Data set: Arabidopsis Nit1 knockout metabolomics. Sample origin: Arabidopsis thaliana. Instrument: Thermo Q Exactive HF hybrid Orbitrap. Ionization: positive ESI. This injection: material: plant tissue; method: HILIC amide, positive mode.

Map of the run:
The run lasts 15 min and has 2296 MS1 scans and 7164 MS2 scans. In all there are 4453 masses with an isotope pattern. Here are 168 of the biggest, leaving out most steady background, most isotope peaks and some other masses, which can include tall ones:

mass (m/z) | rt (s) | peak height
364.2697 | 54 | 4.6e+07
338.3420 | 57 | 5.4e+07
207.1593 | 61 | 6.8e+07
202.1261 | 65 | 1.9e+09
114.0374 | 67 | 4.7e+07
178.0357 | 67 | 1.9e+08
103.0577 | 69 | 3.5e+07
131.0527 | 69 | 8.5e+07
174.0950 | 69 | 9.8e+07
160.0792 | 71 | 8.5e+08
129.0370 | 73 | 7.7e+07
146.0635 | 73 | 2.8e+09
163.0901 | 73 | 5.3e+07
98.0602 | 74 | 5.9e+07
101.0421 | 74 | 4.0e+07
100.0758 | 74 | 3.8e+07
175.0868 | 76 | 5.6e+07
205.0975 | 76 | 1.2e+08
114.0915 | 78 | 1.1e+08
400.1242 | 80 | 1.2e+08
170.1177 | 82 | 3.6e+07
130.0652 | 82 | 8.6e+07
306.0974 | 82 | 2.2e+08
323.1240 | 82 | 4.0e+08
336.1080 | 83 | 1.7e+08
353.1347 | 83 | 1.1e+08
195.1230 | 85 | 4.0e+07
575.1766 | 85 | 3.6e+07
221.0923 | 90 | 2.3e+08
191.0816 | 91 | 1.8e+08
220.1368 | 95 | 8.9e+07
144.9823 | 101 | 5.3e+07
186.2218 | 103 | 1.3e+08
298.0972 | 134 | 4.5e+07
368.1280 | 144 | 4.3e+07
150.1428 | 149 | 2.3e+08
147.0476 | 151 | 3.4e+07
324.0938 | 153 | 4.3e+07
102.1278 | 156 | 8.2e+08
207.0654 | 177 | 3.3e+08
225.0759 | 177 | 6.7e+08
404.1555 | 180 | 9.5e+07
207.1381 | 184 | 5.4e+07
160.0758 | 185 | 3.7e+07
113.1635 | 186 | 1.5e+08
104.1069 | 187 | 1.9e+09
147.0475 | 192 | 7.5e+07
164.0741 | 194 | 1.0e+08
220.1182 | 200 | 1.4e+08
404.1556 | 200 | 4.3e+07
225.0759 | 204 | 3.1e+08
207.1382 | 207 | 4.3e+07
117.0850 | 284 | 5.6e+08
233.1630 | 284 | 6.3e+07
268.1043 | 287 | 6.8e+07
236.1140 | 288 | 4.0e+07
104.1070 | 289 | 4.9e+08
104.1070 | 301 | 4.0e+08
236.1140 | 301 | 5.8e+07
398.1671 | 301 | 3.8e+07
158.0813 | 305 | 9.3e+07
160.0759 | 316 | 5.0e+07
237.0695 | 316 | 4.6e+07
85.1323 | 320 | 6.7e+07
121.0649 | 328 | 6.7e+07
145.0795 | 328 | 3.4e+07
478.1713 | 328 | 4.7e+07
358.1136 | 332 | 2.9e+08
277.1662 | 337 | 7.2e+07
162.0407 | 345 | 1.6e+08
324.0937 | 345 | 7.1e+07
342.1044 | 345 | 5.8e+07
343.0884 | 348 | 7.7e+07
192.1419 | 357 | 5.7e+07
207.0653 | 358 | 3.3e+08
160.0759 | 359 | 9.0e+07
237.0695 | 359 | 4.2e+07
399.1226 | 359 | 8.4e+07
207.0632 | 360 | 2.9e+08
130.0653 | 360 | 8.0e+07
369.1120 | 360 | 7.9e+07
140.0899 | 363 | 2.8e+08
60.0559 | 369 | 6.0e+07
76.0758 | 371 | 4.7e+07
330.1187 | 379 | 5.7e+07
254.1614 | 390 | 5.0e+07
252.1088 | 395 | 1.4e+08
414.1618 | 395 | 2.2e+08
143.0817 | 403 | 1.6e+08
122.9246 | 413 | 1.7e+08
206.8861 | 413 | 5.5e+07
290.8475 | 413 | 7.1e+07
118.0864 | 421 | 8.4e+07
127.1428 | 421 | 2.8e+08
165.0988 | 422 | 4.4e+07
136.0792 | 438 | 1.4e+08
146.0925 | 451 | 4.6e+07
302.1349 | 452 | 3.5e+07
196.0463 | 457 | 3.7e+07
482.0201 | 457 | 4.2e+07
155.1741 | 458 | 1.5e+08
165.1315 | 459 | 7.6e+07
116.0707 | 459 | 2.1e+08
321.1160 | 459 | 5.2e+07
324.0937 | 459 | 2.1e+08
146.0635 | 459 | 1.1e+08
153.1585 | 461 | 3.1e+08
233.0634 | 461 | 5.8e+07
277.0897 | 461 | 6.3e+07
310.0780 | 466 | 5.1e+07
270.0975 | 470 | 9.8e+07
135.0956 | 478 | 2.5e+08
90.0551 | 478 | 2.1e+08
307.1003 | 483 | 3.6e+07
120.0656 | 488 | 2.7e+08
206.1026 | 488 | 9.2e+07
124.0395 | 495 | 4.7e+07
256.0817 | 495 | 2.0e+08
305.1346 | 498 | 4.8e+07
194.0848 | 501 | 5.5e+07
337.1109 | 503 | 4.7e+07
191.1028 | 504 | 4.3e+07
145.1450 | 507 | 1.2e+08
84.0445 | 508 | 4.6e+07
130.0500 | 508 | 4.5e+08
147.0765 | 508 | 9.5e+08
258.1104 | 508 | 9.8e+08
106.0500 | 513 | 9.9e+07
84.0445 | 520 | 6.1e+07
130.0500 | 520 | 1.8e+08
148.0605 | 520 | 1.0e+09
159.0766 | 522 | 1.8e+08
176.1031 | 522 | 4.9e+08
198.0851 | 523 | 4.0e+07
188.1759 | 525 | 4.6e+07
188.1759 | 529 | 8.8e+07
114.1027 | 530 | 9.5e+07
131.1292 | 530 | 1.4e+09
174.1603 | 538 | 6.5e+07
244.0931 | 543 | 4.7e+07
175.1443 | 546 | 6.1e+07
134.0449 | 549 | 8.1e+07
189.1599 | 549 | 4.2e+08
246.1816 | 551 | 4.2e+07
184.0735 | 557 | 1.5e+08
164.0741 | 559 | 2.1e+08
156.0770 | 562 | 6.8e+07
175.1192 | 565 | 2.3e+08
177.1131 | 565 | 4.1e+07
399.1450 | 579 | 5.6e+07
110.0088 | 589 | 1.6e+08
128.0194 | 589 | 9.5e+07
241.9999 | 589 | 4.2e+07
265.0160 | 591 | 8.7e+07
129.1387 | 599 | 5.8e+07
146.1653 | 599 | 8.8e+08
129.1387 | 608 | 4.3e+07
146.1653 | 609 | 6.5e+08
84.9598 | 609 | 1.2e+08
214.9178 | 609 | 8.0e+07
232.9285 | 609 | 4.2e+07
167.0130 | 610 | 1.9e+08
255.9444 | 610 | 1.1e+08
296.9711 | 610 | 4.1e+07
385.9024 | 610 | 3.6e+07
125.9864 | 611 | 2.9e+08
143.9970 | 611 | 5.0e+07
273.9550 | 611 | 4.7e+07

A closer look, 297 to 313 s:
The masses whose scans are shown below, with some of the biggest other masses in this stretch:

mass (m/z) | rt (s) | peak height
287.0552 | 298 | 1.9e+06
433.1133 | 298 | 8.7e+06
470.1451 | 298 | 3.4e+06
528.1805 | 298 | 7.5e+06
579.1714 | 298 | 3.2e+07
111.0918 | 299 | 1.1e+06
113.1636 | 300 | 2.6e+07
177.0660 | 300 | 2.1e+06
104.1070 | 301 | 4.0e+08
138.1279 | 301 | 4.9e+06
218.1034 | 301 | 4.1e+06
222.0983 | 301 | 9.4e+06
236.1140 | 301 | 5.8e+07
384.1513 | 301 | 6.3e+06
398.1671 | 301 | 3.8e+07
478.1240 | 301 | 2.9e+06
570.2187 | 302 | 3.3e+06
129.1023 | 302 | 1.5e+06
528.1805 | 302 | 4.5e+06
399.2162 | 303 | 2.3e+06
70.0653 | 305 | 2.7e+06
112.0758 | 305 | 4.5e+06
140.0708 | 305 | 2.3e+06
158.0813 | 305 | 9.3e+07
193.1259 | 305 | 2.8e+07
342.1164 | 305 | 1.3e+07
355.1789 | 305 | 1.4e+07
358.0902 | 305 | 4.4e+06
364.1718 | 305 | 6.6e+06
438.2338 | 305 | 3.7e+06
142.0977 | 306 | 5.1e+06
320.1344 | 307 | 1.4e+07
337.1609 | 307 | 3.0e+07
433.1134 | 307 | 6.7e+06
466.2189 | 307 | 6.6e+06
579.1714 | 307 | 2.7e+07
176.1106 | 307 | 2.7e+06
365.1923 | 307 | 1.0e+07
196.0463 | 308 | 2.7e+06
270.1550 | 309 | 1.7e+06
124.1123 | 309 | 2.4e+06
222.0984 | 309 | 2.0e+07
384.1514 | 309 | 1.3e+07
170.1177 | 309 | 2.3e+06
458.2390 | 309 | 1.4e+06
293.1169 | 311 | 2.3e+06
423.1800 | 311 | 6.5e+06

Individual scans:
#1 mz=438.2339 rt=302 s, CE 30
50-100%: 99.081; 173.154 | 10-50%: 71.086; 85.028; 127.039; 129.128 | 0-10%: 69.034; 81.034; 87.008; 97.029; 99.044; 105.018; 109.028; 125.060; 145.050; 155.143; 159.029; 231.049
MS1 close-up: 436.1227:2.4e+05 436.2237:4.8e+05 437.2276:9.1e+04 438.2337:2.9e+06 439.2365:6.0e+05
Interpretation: Ion C19H36NO10+, likely [M+NH4]+ of C19H32O10; structure open.
Assigned peaks: 71.086 C5H11+; 85.028 C4H5O2+; 97.029 C5H5O2+; 99.081 C6H11O+; 105.018 C3H5O4+; 127.039 C6H7O3+; 129.128 C8H17O+; 145.050 C6H9O4+; 173.154 C10H21O2+

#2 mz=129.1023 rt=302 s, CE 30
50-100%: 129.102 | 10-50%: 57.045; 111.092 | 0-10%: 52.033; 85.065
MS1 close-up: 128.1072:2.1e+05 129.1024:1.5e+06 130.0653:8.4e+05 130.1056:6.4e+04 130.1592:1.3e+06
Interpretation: Composition C6H13N2O+; not identified further.
Assigned peaks: 57.045 C2H5N2+ loss of C4H8O; 85.065 C5H9O+ loss of CH4N2; 111.092 C6H11N2+ loss of H2O; 129.102 C6H13N2O+ (precursor)

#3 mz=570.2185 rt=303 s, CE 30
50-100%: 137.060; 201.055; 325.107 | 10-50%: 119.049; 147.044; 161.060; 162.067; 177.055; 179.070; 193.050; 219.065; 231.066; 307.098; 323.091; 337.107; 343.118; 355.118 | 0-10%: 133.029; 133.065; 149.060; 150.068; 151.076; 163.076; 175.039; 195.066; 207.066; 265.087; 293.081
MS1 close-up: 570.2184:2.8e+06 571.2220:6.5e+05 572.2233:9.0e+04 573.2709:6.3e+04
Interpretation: Ion C26H36NO13+, likely [M+NH4]+ of C26H32O13; structure open.
Possible structures for C26H32O13 [M+NH4]+ (probability): COc1cc(C=CC(=O)O)ccc1OC(CO)C(O)c1ccc(OC2OC(CO)C(O)C(O)C2O)c(OC)c1 0.08; COc1cc(C(OC2OC(CO)C(O)C(O)C2O)C(CO)Oc2ccc(C=CC(=O)O)cc2OC)ccc1O (in silico) 0.05; not listed 0.87
Assigned peaks: 119.049 C8H7O+; 133.029 C8H5O2+; 133.065 C9H9O+; 137.060 C8H9O2+; 147.044 C9H7O2+; 149.060 C9H9O2+; 151.076 C9H11O2+; 161.060 C10H9O2+; 162.067 C10H10O2+•; 163.076 C10H11O2+; 175.039 C10H7O3+; 177.055 C10H9O3+; 179.070 C10H11O3+; 193.050 C10H9O4+; 195.066 C10H11O4+; 201.055 C12H9O3+; 207.066 C11H11O4+; 219.065 C12H11O4+; 231.066 C13H11O4+; 265.087 C17H13O3+; 293.081 C18H13O4+; 307.098 C19H15O4+; 343.118 C19H19O6+

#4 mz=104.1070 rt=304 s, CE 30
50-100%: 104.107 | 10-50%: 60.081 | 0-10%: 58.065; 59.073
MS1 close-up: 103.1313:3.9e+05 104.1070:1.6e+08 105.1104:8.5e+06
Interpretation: [M]+ of C5H14NO: Choline, C[N+](C)(C)CCO.
Possible structures for C5H14NO [M]+ (probability): Choline, C[N+](C)(C)CCO 0.93; not listed 0.07
Assigned peaks: 58.065 C3H8N+ dimethyliminium; 60.081 C3H10N+ protonated trimethylamine; 104.107 C5H14NO+ (precursor)

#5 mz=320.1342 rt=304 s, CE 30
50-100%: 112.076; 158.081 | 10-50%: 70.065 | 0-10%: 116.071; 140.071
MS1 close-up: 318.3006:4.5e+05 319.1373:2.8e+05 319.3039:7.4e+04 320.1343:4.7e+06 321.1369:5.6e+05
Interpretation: Composition C13H22NO8+; not identified further.
Assigned peaks: 70.065 C4H8N+; 112.076 C6H10NO+; 116.071 C5H10NO2+; 140.071 C7H10NO2+; 158.081 C7H12NO3+

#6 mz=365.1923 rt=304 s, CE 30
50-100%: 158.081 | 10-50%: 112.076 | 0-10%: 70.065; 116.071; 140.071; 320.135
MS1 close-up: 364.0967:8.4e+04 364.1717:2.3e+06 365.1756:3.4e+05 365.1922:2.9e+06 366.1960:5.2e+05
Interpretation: Best ion formula, uncertain: C15H29N2O8+.
Assigned peaks: 70.065 C4H8N+; 112.076 C6H10NO+; 140.071 C7H10NO2+; 158.081 C7H12NO3+

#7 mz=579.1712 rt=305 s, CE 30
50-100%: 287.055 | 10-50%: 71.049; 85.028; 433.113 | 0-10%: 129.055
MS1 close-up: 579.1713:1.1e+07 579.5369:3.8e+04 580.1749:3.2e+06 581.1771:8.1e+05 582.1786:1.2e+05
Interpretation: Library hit: Kaempferitrin; C27H30O14; [M+H]+; CC1OC(Oc2cc(O)c3c(=O)c(OC4OC(C)C(O)C(O)C4O)c(-c4ccc(O)cc4)oc3c2)C(O)C(O)C1O. No standard was run, so an isomer is possible.
Assigned peaks: 71.049 C4H7O+; 85.028 C4H5O2+; 129.055 C6H9O3+; 287.055 C15H11O6+; 433.113 C21H21O10+

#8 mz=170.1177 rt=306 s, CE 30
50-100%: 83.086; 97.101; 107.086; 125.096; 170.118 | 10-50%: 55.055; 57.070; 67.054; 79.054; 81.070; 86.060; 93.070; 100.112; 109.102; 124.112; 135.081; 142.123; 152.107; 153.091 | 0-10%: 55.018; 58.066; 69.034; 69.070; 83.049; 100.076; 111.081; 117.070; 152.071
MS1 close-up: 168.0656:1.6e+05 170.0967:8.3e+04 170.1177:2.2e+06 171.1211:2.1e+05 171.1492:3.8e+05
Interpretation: Composition C9H16NO2+; not identified further.
Possible structures for C9H17NO3 [M+H-H2O]+ (probability): 9-amino-9-oxononanoic acid, NC(=O)CCCCCCCC(=O)O 0.10; not listed 0.90
Assigned peaks: 55.018 C3H3O+; 55.055 C4H7+; 57.070 C4H9+; 58.066 C3H8N+; 67.054 C5H7+; 69.034 C4H5O+; 69.070 C5H9+; 79.054 C6H7+ loss of C3H9NO2; 81.070 C6H9+ loss of C3H7NO2; 83.086 C6H11+ loss of C3H5NO2; 86.060 C4H8NO+ loss of C5H8O; 93.070 C7H9+ loss of C2H7NO2; 97.101 C7H13+ loss of C2H3NO2; 100.076 C5H10NO+ loss of C4H6O; 100.112 C6H14N+ loss of C3H2O2; 107.086 C8H11+ loss of CH5NO2; 109.102 C8H13+ loss of CH3NO2; 111.081 C7H11O+ loss of C2H5NO; 117.070 C9H9+ loss of 2 H2O + NH3; 124.112 C8H14N+ loss of CH2O2; 125.096 C8H13O+ loss of CH3NO; 135.081 C9H11O+ loss of H2O + NH3; 142.123 C8H16NO+ loss of CO; 152.107 C9H14NO+ loss of H2O; 153.091 C9H13O2+ loss of NH3; 170.118 C9H16NO2+ (precursor)

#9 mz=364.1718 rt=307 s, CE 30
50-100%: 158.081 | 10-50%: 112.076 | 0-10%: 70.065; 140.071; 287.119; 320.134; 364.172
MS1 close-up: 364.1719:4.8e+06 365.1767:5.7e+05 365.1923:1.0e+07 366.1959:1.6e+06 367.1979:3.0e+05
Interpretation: Formula C14H25N3O8 ([M+H]+), rings plus double bonds: 4. No structure assigned.
Assigned peaks: 112.076 C6H10NO+; 140.071 C7H10NO2+; 158.081 C7H12NO3+; 364.172 C14H26N3O8+ (precursor)

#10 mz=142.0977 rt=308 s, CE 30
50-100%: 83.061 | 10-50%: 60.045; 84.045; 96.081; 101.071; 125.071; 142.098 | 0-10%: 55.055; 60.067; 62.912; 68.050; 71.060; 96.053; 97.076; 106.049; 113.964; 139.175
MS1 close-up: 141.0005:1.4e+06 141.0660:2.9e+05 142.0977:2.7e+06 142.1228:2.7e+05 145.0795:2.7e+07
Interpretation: Composition C6H12N3O+; not identified further.
Assigned peaks: 60.045 C2H6NO+ loss of C4H6N2; 68.050 C4H6N+ loss of C2H6N2O; 83.061 C4H7N2+ loss of C2H5NO; 84.045 C4H6NO+ loss of C2H6N2; 101.071 C4H9N2O+ loss of C2H3N; 125.071 C6H9N2O+ loss of NH3; 142.098 C6H12N3O+ (precursor)

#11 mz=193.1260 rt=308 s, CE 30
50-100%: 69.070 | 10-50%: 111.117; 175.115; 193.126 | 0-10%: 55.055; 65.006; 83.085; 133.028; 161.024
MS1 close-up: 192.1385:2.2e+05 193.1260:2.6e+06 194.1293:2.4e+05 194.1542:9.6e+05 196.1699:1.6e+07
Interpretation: Composition C9H21O2S+; not identified further.
Assigned peaks: 55.055 C4H7+; 69.070 C5H9+; 111.117 C8H15+; 175.115 C9H19OS+ loss of H2O; 193.126 C9H21O2S+ (precursor)

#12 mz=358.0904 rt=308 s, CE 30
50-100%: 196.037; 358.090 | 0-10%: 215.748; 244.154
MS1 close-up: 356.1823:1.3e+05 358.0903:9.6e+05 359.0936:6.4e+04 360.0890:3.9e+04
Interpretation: Comes out with scan 5, and together they fit one molecule, C13H21NO8, as [M+H]+ there and [M+K]+ here. The ion is then C13H21KNO8+.
Assigned peaks: 196.037 C7H11KNO3+; 358.090 C13H21KNO8+ (precursor)

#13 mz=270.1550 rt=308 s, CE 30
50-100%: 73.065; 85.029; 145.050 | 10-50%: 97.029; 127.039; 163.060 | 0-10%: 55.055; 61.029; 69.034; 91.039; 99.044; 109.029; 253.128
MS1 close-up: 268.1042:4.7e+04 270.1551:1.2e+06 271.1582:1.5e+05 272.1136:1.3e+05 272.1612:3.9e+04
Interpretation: Ion C10H24NO7+, likely [M+NH4]+ of C10H20O7; structure open.
Possible structures for C10H20O7 [M+NH4]+ (probability): 2,3-Butanediol glucoside, CC(O)C(C)OC1OC(CO)C(O)C(O)C1O 0.08; 2-(3-hydroxybutoxy)-6-(hydroxymethyl)oxane-3,4,5-triol, CC(O)CCOC1OC(CO)C(O)C(O)C1O 0.05; not listed 0.87
Assigned peaks: 69.034 C4H5O+; 73.065 C4H9O+; 85.029 C4H5O2+; 97.029 C5H5O2+; 109.029 C6H5O2+; 127.039 C6H7O3+; 145.050 C6H9O4+

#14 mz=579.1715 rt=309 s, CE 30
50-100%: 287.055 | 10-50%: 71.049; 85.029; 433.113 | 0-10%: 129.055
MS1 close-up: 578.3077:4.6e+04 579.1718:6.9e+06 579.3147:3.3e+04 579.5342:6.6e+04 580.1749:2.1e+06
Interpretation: Level 2: Kaempferitrin | C27H30O14 | [M+H]+ | CC1OC(Oc2cc(O)c3c(=O)c(OC4OC(C)C(O)C(O)C4O)c(-c4ccc(O)cc4)oc3c2)C(O)C(O)C1O A positional isomer or stereoisomer could give the same spectrum.
Assigned peaks: 71.049 C4H7O+; 85.029 C4H5O2+; 129.055 C6H9O3+; 287.055 C15H11O6+; 433.113 C21H21O10+

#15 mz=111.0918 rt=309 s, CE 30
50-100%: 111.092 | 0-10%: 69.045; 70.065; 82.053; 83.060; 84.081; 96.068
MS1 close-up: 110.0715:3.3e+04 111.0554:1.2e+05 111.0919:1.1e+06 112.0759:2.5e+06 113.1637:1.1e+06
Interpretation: Composition C6H11N2+; not identified further.
Assigned peaks: 69.045 C3H5N2+ loss of C3H6; 70.065 C4H8N+ loss of C2H3N; 83.060 C4H7N2+ loss of C2H4; 84.081 C5H10N+ loss of HCN; 111.092 C6H11N2+ (precursor)

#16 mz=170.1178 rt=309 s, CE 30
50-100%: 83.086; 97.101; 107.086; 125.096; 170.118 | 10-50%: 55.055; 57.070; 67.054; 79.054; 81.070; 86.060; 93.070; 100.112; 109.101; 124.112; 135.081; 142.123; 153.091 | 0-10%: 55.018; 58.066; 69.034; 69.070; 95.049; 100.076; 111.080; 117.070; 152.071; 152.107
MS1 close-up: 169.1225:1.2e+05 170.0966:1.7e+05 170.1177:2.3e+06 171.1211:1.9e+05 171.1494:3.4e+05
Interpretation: Composition C9H16NO2+; not identified further.
Assigned peaks: 55.018 C3H3O+; 55.055 C4H7+; 57.070 C4H9+; 67.054 C5H7+; 69.034 C4H5O+; 69.070 C5H9+; 79.054 C6H7+ loss of C3H9NO2; 81.070 C6H9+ loss of C3H7NO2; 83.086 C6H11+ loss of C3H5NO2; 86.060 C4H8NO+ loss of C5H8O; 93.070 C7H9+ loss of C2H7NO2; 97.101 C7H13+ loss of C2H3NO2; 100.076 C5H10NO+ loss of C4H6O; 100.112 C6H14N+ loss of C3H2O2; 107.086 C8H11+ loss of CH5NO2; 109.101 C8H13+ loss of CH3NO2; 124.112 C8H14N+ loss of CH2O2; 125.096 C8H13O+ loss of CH3NO; 135.081 C9H11O+ loss of H2O + NH3; 142.123 C8H16NO+ loss of CO; 152.107 C9H14NO+ loss of H2O; 153.091 C9H13O2+ loss of NH3; 170.118 C9H16NO2+ (precursor)

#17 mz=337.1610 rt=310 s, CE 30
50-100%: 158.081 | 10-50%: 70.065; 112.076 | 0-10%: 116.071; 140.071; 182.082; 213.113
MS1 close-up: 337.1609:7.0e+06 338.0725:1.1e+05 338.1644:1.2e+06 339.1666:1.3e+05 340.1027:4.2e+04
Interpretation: Appears at about the same time as scan 5, and the two masses fit one molecule, C13H21NO8, as [M+H]+ there and [M+NH4]+ here. That would make the ion C13H25N2O8+.
Assigned peaks: 70.065 C4H8N+; 112.076 C6H10NO+; 116.071 C5H10NO2+; 140.071 C7H10NO2+; 158.081 C7H12NO3+; 182.082 C9H12NO3+; 213.113 C11H17O4+

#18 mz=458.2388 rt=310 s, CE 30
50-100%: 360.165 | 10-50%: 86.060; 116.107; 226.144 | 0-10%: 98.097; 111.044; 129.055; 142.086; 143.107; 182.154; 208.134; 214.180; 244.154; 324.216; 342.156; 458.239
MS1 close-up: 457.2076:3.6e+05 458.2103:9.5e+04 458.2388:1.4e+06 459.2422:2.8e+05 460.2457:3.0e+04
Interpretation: Composition C22H36NO9+; not identified further.
Assigned peaks: 86.060 C4H8NO+; 98.097 C6H12N+; 116.107 C6H14NO+; 142.086 C7H12NO2+; 208.134 C12H18NO2+; 214.180 C12H24NO2+; 226.144 C12H20NO3+; 244.154 C12H22NO4+; 342.156 C16H24NO7+; 360.165 C16H26NO8+ loss of C6H10O; 458.239 C22H36NO9+ (precursor)

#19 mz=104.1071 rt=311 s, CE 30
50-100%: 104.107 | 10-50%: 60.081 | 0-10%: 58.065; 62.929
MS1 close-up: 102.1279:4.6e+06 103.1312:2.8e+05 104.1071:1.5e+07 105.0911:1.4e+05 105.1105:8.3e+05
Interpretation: [M]+ of C5H14NO: Choline, C[N+](C)(C)CCO.
Possible structures for C5H14NO [M]+ (probability): Choline, C[N+](C)(C)CCO 0.93; not listed 0.07
Assigned peaks: 58.065 C3H8N+ dimethyliminium; 60.081 C3H10N+ protonated trimethylamine; 104.107 C5H14NO+ (precursor)

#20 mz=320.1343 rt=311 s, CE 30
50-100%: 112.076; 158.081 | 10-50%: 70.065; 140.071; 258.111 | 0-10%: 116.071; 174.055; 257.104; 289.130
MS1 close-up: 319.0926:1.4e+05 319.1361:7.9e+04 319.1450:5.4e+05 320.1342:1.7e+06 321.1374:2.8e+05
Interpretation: Ion C13H22NO8+, likely [M+H]+ of C13H21NO8; structure open.
Possible structures for C13H21NO8 [M+H]+ (probability): CC(=O)N1CCCC1C(=O)OC1OC(CO)C(O)C(O)C1O (in silico) 0.16; not listed 0.84
Assigned peaks: 70.065 C4H8N+; 112.076 C6H10NO+; 116.071 C5H10NO2+; 140.071 C7H10NO2+; 158.081 C7H12NO3+; 258.111 C12H18O6+•

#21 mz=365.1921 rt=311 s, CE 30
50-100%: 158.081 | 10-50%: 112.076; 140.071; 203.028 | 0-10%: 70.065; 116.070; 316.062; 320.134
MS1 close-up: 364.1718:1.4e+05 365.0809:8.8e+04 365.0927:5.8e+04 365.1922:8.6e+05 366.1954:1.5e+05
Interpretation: Best ion formula, uncertain: C15H29N2O8+.
Assigned peaks: 70.065 C4H8N+; 112.076 C6H10NO+; 140.071 C7H10NO2+; 158.081 C7H12NO3+

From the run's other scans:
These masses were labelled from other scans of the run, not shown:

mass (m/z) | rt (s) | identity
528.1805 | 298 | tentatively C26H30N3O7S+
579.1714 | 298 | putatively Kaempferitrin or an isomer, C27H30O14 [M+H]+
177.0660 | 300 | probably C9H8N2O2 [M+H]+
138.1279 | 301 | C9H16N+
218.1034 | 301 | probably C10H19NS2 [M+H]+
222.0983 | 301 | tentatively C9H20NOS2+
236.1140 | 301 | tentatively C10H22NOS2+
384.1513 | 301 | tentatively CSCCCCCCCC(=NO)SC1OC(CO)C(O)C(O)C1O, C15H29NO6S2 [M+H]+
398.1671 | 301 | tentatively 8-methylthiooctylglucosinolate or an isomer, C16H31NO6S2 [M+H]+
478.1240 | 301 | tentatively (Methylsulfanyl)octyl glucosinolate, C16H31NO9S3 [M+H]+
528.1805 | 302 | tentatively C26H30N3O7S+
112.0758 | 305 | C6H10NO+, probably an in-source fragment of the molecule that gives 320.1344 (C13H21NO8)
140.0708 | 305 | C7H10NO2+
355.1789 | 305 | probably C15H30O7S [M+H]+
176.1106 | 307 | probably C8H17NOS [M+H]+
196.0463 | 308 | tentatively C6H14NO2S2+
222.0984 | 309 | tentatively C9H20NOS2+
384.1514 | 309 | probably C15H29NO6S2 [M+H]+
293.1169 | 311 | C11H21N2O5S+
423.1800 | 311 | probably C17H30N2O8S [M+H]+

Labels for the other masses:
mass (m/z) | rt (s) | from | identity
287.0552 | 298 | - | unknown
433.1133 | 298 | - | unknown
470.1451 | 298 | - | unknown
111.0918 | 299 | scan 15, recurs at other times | C6H11N2+ (perhaps background, or a peak's tail)
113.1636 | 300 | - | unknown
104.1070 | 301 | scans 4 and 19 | Choline, C5H14NO [M]+
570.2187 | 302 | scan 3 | probably C26H32O13 [M+NH4]+
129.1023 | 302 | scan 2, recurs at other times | C6H13N2O+ (perhaps background, or a peak's tail)
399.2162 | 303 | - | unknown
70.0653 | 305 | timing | probably an in-source fragment of the molecule that gives 320.1344 (C13H21NO8)
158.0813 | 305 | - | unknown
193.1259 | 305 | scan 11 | C9H21O2S+
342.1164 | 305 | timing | probably [M+Na]+ of the molecule that gives 320.1344 (C13H21NO8)
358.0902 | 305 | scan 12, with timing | probably [M+K]+ of the molecule that gives 320.1344 (C13H21NO8)
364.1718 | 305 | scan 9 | probably C14H25N3O8 [M+H]+
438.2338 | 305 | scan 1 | probably C19H32O10 [M+NH4]+
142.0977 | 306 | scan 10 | C6H12N3O+
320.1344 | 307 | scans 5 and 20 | probably C13H21NO8 [M+H]+
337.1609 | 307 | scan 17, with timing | probably [M+NH4]+ of the molecule that gives 320.1344 (C13H21NO8)
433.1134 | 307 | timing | probably an in-source fragment of the molecule that gives 579.1714 (putatively Kaempferitrin or an isomer)
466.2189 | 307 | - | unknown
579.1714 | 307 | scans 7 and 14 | putatively Kaempferitrin or an isomer, C27H30O14 [M+H]+
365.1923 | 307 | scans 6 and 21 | tentatively C15H29N2O8+
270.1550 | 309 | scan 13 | probably C10H20O7 [M+NH4]+
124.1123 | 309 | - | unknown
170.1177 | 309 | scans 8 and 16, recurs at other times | C9H16NO2+ (perhaps background, or a peak's tail)
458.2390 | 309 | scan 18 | C22H36NO9+

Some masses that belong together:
- At 307 s, 2 masses probably come from one molecule, putatively Kaempferitrin or an isomer (C27H30O14): 579.1714 [M+H]+ and 433.1134 fragment.
- At 307 s, 6 masses probably come from one molecule, C13H21NO8: 320.1344 [M+H]+, 342.1164 [M+Na]+, 337.1609 [M+NH4]+, 358.0902 [M+K]+, 70.0653 fragment and 112.0758 fragment.